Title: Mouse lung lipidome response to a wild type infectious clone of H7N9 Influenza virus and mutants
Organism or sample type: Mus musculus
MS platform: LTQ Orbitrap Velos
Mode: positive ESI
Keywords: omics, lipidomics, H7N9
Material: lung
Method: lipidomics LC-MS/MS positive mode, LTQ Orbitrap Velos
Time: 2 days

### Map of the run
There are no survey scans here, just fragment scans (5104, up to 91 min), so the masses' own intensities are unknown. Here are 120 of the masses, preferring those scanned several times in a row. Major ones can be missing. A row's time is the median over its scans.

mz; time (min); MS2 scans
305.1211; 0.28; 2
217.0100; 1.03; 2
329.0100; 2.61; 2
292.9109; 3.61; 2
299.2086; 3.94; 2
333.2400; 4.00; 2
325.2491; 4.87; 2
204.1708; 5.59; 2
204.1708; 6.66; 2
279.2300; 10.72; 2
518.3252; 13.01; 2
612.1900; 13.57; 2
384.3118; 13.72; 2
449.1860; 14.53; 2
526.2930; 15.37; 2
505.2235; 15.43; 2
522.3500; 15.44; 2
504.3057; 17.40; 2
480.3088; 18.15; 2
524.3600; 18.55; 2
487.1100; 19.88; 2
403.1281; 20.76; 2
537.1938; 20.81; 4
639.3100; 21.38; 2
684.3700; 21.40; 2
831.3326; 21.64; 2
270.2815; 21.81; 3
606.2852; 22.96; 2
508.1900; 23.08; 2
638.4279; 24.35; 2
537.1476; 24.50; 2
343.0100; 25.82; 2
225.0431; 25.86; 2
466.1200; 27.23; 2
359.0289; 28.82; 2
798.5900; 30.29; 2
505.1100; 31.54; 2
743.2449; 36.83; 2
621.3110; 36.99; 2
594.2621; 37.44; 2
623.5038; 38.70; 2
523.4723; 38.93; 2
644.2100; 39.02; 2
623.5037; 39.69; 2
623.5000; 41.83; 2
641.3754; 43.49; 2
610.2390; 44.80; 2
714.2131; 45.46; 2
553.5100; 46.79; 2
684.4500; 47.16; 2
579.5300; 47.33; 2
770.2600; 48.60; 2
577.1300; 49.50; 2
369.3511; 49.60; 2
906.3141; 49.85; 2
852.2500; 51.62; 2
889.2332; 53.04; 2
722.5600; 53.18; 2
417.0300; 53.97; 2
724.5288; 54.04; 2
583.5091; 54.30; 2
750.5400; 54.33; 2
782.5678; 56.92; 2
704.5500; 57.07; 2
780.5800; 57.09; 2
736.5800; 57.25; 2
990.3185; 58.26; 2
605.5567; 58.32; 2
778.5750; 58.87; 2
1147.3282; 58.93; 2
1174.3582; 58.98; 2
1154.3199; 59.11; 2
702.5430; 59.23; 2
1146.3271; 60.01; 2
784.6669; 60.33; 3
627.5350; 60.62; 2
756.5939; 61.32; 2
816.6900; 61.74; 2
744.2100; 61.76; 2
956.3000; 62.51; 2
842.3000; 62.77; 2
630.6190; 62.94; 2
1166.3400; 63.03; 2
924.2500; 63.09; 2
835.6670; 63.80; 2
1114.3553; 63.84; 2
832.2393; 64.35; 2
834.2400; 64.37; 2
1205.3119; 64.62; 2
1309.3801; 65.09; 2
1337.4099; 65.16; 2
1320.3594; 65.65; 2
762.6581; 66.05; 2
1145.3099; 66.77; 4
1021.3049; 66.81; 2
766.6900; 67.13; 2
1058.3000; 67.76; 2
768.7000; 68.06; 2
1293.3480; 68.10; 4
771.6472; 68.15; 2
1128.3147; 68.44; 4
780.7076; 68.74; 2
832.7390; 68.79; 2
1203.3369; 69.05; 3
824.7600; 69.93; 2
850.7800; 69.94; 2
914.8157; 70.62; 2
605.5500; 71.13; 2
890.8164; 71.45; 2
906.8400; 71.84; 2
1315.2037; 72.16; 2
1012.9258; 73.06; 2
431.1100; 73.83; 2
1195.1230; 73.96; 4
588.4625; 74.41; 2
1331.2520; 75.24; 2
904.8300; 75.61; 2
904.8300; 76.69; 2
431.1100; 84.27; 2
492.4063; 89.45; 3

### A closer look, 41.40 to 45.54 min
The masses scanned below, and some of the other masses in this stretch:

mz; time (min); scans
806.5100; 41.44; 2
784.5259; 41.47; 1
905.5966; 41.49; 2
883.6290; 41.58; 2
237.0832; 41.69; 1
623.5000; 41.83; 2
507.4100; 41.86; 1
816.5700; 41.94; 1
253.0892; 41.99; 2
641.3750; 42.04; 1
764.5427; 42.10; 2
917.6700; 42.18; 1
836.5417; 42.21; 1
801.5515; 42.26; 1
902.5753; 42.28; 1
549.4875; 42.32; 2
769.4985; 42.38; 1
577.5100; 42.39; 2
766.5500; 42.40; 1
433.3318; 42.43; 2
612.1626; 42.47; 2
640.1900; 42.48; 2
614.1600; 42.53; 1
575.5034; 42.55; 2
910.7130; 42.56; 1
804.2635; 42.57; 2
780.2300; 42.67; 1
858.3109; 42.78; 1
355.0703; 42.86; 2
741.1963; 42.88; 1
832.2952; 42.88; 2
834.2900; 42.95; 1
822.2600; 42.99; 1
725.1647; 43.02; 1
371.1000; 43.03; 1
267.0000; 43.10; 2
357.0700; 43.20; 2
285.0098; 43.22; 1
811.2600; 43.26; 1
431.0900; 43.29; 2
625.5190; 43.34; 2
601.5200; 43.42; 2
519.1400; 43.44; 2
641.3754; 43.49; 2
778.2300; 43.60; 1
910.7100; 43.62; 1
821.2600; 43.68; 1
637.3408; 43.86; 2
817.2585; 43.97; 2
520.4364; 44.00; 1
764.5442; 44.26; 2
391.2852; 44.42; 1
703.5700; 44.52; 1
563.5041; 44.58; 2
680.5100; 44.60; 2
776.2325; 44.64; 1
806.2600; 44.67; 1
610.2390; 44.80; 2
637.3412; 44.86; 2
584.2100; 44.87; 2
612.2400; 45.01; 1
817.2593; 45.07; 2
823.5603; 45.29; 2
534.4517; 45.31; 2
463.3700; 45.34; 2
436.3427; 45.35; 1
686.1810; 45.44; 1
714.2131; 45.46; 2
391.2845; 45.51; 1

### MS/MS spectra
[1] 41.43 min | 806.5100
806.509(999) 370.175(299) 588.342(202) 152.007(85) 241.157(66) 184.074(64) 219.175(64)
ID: Tentatively CC(C)Cc1cc(Cn2c(=O)n(Cc3cc(CC(C)C)c(O)c(C(C)(C)C)c3)c(=O)n(Cc3cc(CC(C)C)c(O)c(C(C)(C)C)c3)c2=O)cc(C(C)(C)C)c1O or a related isomer (C48H69N3O6, [M+Na]+).
Fragment ions: 806.509 = C48H69N3NaO6+ (precursor); 588.342 = C33H47N3NaO5+; 370.175 = C18H25N3NaO4+; 241.157 = C15H22NaO+; 219.175 = C15H23O+; 152.007 = C3H3N3NaO3+

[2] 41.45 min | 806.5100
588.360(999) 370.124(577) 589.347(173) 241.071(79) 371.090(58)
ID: C48H69N3NaO6+; most likely C48H69N3O6 as [M+Na]+. No structure assigned. This scan alone may not settle the call.
Fragment ions: 589.347 = C33H48N3NaO5+•; 588.360 = C37H47N3NaO2+; 371.090 = C21H16NaO5+; 370.124 = C27H16NO+; 241.071 = C11H13O6+

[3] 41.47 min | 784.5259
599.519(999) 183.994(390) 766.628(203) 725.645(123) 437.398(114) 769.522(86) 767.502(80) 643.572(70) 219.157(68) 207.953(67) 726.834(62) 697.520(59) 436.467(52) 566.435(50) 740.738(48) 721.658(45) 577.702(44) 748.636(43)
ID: Appears at about the same time as scan 1, and together they fit one molecule, C48H69N3O6, as [M+Na]+ there and [M+H]+ here. That would make the ion C48H70N3O6+.
Fragment ions: 767.502 = C48H67N2O6+; 697.520 = C47H69O4+; 599.519 = C43H67O+

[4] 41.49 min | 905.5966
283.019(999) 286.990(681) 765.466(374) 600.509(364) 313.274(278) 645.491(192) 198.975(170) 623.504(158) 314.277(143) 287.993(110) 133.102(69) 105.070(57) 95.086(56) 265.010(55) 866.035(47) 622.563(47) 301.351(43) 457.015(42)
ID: Low-mass fragments fit 105.070 C8H9+, 95.086 C7H11+.

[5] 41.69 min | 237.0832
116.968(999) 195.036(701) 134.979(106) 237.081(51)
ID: Likely inorganic or metal-containing ion.

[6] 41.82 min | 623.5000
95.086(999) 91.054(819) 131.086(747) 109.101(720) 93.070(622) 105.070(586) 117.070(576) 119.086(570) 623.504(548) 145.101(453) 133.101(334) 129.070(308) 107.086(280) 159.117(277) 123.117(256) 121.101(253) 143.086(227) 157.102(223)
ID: C41H67O4+; most likely C41H68O5 as [M+H-H2O]+. No structure assigned. Likely class: Glycerolipids.
Fragment ions: 623.504 = C41H67O4+ (precursor); 159.117 = C12H15+; 157.102 = C12H13+; 145.101 = C11H13+; 143.086 = C11H11+; 133.101 = C10H13+; 131.086 = C10H11+; 129.070 = C10H9+; 123.117 = C9H15+; 121.101 = C9H13+; 119.086 = C9H11+; 117.070 = C9H9+; 109.101 = C8H13+; 107.086 = C8H11+; 105.070 = C8H9+; 95.086 = C7H11+; 93.070 = C7H9+; 91.054 = C7H7+

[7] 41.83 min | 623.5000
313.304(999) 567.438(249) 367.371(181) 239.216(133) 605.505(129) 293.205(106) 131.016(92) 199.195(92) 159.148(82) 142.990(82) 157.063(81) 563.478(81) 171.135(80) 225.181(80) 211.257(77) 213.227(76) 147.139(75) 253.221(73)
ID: Ion formula C41H67O4+; adduct and structure open. This scan alone may not settle the call. Some main peaks are unassigned, so the spectrum may be mixed.

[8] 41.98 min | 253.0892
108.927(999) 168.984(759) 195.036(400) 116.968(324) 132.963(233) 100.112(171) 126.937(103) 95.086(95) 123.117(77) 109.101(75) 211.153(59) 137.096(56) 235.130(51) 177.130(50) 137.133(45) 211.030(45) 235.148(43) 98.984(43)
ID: Low-mass fragments fit 123.117 C9H15+, 109.101 C8H13+, 95.086 C7H11+.

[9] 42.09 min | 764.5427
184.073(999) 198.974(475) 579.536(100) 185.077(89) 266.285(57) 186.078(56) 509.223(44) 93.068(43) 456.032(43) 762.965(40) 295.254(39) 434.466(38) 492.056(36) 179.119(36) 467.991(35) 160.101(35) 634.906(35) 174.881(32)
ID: A weak lead: PS 34:0, C40H78NO10P, [M+H]+. This scan alone may not settle the call.
Fragment ions: 579.536 = C37H71O4+; 266.285 = C18H36N+; 184.073 = C5H15NO4P+

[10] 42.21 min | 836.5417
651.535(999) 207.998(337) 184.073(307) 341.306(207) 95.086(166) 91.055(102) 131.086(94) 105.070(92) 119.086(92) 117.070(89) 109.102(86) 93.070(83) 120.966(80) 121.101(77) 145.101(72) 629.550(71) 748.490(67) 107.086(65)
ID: Fragments are those of a phosphatidylserine. Mass fits PS 40:6, C46H78NO10P, as [M+H]+. Only the total of carbons and double bonds is known.
Fragment ions: 748.490 = C42H71NO8P+; 629.550 = C41H73O4+; 341.306 = C21H41O3+; 145.101 = C11H13+; 131.086 = C10H11+; 121.101 = C9H13+; 119.086 = C9H11+; 117.070 = C9H9+; 109.102 = C8H13+; 107.086 = C8H11+; 105.070 = C8H9+; 95.086 = C7H11+; 93.070 = C7H9+; 91.055 = C7H7+

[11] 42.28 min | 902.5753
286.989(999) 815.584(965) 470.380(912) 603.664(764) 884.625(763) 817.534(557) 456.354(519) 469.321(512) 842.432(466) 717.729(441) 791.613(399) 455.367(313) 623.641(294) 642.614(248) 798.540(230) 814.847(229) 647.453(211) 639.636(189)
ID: Tentative composition C47H85NO13P+.

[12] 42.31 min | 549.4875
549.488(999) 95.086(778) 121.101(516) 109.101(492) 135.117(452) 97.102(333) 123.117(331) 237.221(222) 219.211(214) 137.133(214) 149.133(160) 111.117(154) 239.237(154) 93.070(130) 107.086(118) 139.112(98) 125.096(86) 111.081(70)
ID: Ion formula C35H65O4+; adduct and structure open. Likely class: Glycerolipids.
Fragment ions: 549.488 = C35H65O4+ (precursor); 239.237 = C16H31O+; 237.221 = C16H29O+; 219.211 = C16H27+; 149.133 = C11H17+; 139.112 = C9H15O+; 137.133 = C10H17+; 135.117 = C10H15+; 125.096 = C8H13O+; 123.117 = C9H15+; 121.101 = C9H13+; 111.117 = C8H15+; 111.081 = C7H11O+; 109.101 = C8H13+; 107.086 = C8H11+; 97.102 = C7H13+; 95.086 = C7H11+; 93.070 = C7H9+

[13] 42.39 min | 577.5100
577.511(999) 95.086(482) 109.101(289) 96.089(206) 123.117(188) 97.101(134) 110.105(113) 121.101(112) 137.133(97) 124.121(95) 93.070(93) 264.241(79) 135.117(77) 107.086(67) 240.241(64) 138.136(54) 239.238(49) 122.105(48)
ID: Low-mass fragments fit 137.133 C10H17+, 135.117 C10H15+, 123.117 C9H15+, 121.101 C9H13+, 109.101 C8H13+, 107.086 C8H11+, 97.101 C7H13+, 95.086 C7H11+, 93.070 C7H9+.

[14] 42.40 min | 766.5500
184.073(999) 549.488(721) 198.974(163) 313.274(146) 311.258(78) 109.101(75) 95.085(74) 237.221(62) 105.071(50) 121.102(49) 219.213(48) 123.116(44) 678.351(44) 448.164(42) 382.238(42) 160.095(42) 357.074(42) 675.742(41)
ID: Low-mass fragments fit 109.101 C8H13+, 95.085 C7H11+.

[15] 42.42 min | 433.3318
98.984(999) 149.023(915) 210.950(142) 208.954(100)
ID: Tentative composition C27H45O4+. Some main peaks are unassigned, so the spectrum may be mixed.

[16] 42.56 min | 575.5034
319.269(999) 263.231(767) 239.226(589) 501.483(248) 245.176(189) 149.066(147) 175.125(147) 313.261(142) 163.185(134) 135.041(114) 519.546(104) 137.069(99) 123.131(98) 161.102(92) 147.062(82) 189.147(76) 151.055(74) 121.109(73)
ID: Tentative composition C37H67O4+.

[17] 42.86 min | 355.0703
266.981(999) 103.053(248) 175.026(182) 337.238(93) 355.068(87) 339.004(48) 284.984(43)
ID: Likely siloxane background ion. This scan alone may not settle the call.

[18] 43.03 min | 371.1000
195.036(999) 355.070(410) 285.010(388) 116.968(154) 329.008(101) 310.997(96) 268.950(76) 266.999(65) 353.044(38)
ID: Likely siloxane background ion.

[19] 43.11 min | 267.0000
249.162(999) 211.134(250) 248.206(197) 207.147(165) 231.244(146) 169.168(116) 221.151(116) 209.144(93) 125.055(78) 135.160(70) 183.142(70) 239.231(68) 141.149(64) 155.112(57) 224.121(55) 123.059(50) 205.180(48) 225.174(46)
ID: Likely inorganic or metal-containing ion. This scan alone may not settle the call.

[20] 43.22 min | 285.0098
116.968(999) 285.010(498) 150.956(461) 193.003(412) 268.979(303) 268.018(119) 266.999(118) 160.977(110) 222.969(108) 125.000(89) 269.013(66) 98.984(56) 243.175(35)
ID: Likely inorganic or metal-containing ion.

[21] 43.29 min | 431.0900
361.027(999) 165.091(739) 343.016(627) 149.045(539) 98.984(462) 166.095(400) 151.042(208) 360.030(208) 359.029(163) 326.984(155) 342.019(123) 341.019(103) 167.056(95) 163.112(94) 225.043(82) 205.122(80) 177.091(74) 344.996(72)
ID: Likely metal adduct ion.

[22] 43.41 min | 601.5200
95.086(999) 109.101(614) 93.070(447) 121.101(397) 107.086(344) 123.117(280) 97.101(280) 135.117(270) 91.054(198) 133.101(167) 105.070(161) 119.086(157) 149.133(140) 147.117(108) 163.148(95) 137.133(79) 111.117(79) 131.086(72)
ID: C39H69O4+; most likely C39H70O5 as [M+H-H2O]+. No structure assigned.
Fragment ions: 163.148 = C12H19+; 149.133 = C11H17+; 147.117 = C11H15+; 137.133 = C10H17+; 135.117 = C10H15+; 133.101 = C10H13+; 131.086 = C10H11+; 123.117 = C9H15+; 121.101 = C9H13+; 119.086 = C9H11+; 111.117 = C8H15+; 109.101 = C8H13+; 107.086 = C8H11+; 105.070 = C8H9+; 97.101 = C7H13+; 95.086 = C7H11+; 93.070 = C7H9+; 91.054 = C7H7+

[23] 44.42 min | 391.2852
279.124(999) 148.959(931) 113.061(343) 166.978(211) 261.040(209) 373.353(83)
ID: Tentative composition C24H39O4+. This scan alone may not settle the call. Some main peaks are unassigned, so the spectrum may be mixed.

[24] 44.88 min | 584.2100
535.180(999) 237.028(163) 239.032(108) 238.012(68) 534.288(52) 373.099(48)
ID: Ranked ion formulas (unconfirmed): C28H35NNaO11+ 0.37.

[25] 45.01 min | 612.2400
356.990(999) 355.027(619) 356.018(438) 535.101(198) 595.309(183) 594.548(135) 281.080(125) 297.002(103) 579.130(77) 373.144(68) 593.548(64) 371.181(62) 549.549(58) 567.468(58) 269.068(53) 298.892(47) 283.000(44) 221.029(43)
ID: Likely siloxane background ion. This scan alone may not settle the call.

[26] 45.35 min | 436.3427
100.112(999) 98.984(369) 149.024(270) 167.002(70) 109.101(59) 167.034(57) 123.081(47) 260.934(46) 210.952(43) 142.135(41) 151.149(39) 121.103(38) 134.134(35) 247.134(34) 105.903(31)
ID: Low-mass fragments fit 109.101 C8H13+, 100.112 C6H14N+.

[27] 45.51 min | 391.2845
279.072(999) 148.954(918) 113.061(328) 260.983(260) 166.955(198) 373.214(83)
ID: Tentative composition C24H39O4+. This scan alone may not settle the call. Some main peaks are unassigned, so the spectrum may be mixed.

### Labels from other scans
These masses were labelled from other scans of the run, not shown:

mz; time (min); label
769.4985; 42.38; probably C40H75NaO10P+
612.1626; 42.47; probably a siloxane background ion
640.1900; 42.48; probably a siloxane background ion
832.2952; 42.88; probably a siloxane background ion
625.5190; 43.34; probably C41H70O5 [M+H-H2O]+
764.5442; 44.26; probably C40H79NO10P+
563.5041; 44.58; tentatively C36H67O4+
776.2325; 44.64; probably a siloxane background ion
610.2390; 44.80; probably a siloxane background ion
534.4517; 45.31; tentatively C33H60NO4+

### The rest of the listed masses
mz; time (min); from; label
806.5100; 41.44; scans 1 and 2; tentatively CC(C)Cc1cc(Cn2c(=O)n(Cc3cc(CC(C)C)c(O)c(C(C)(C)C)c3)c(=O)n(Cc3cc(CC(C)C)c(O)c(C(C)(C)C)c3)c2=O)cc(C(C)(C)C)c1O or an isomer, C48H69N3O6 [M+Na]+, usually a lab contaminant
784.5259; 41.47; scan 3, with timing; probably [M+H]+ of the molecule that gives 806.5100 (C48H69N3O6), usually a lab contaminant
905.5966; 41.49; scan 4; no label
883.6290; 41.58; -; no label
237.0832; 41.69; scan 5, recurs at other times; probably an inorganic or metal-containing ion (perhaps background, or a peak's tail)
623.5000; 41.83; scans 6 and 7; probably C41H68O5 [M+H-H2O]+
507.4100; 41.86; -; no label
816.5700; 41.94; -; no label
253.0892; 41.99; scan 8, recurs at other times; no label (perhaps background, or a peak's tail)
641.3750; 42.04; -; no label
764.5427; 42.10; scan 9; tentatively PS 34:0, C40H78NO10P [M+H]+
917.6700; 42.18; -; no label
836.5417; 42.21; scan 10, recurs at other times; PS 40:6, C46H78NO10P [M+H]+ (perhaps background, or a peak's tail)
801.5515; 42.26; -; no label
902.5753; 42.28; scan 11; tentatively C47H85NO13P+
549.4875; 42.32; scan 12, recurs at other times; C35H65O4+ (perhaps background, or a peak's tail)
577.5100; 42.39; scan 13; no label
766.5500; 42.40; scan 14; no label
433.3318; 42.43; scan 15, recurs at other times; tentatively C27H45O4+ (the spectrum may be mixed) (perhaps background, or a peak's tail)
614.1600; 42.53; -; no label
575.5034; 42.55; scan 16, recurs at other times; tentatively C37H67O4+ (perhaps background, or a peak's tail)
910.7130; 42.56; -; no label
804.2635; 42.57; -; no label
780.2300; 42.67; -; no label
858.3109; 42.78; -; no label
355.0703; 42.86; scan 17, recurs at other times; probably a siloxane background ion (perhaps background, or a peak's tail)
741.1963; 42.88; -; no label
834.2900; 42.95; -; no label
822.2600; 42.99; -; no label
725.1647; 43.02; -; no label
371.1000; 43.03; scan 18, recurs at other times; probably a siloxane background ion (perhaps background, or a peak's tail)
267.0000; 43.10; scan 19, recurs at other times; probably an inorganic or metal-containing ion (perhaps background, or a peak's tail)
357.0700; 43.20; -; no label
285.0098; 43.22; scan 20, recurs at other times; probably an inorganic or metal-containing ion (perhaps background, or a peak's tail)
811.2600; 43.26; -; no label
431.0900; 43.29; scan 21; probably a metal adduct ion
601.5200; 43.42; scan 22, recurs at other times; probably C39H70O5 [M+H-H2O]+ (perhaps background, or a peak's tail)
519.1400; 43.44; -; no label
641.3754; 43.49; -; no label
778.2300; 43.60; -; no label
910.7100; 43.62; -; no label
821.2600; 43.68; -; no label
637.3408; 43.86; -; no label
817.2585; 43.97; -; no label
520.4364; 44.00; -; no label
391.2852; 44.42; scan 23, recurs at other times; tentatively C24H39O4+ (the spectrum may be mixed) (perhaps background, or a peak's tail)
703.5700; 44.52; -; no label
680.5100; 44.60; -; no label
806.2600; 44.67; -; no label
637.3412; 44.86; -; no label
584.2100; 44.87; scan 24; no label
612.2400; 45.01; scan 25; probably a siloxane background ion
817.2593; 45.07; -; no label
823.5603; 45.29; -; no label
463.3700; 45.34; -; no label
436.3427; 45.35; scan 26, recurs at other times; no label (perhaps background, or a peak's tail)
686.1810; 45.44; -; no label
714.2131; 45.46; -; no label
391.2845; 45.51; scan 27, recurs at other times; tentatively C24H39O4+ (the spectrum may be mixed) (perhaps background, or a peak's tail)

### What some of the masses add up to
- At 41.44 min, 2 masses probably come from one molecule, tentatively CC(C)Cc1cc(Cn2c(=O)n(Cc3cc(CC(C)C)c(O)c(C(C)(C)C)c3)c(=O)n(Cc3cc(CC(C)C)c(O)c(C(C)(C)C)c3)c2=O)cc(C(C)(C)C)c1O or an isomer (C48H69N3O6), usually a lab contaminant: 806.5100 [M+Na]+ and 784.5259 [M+H]+.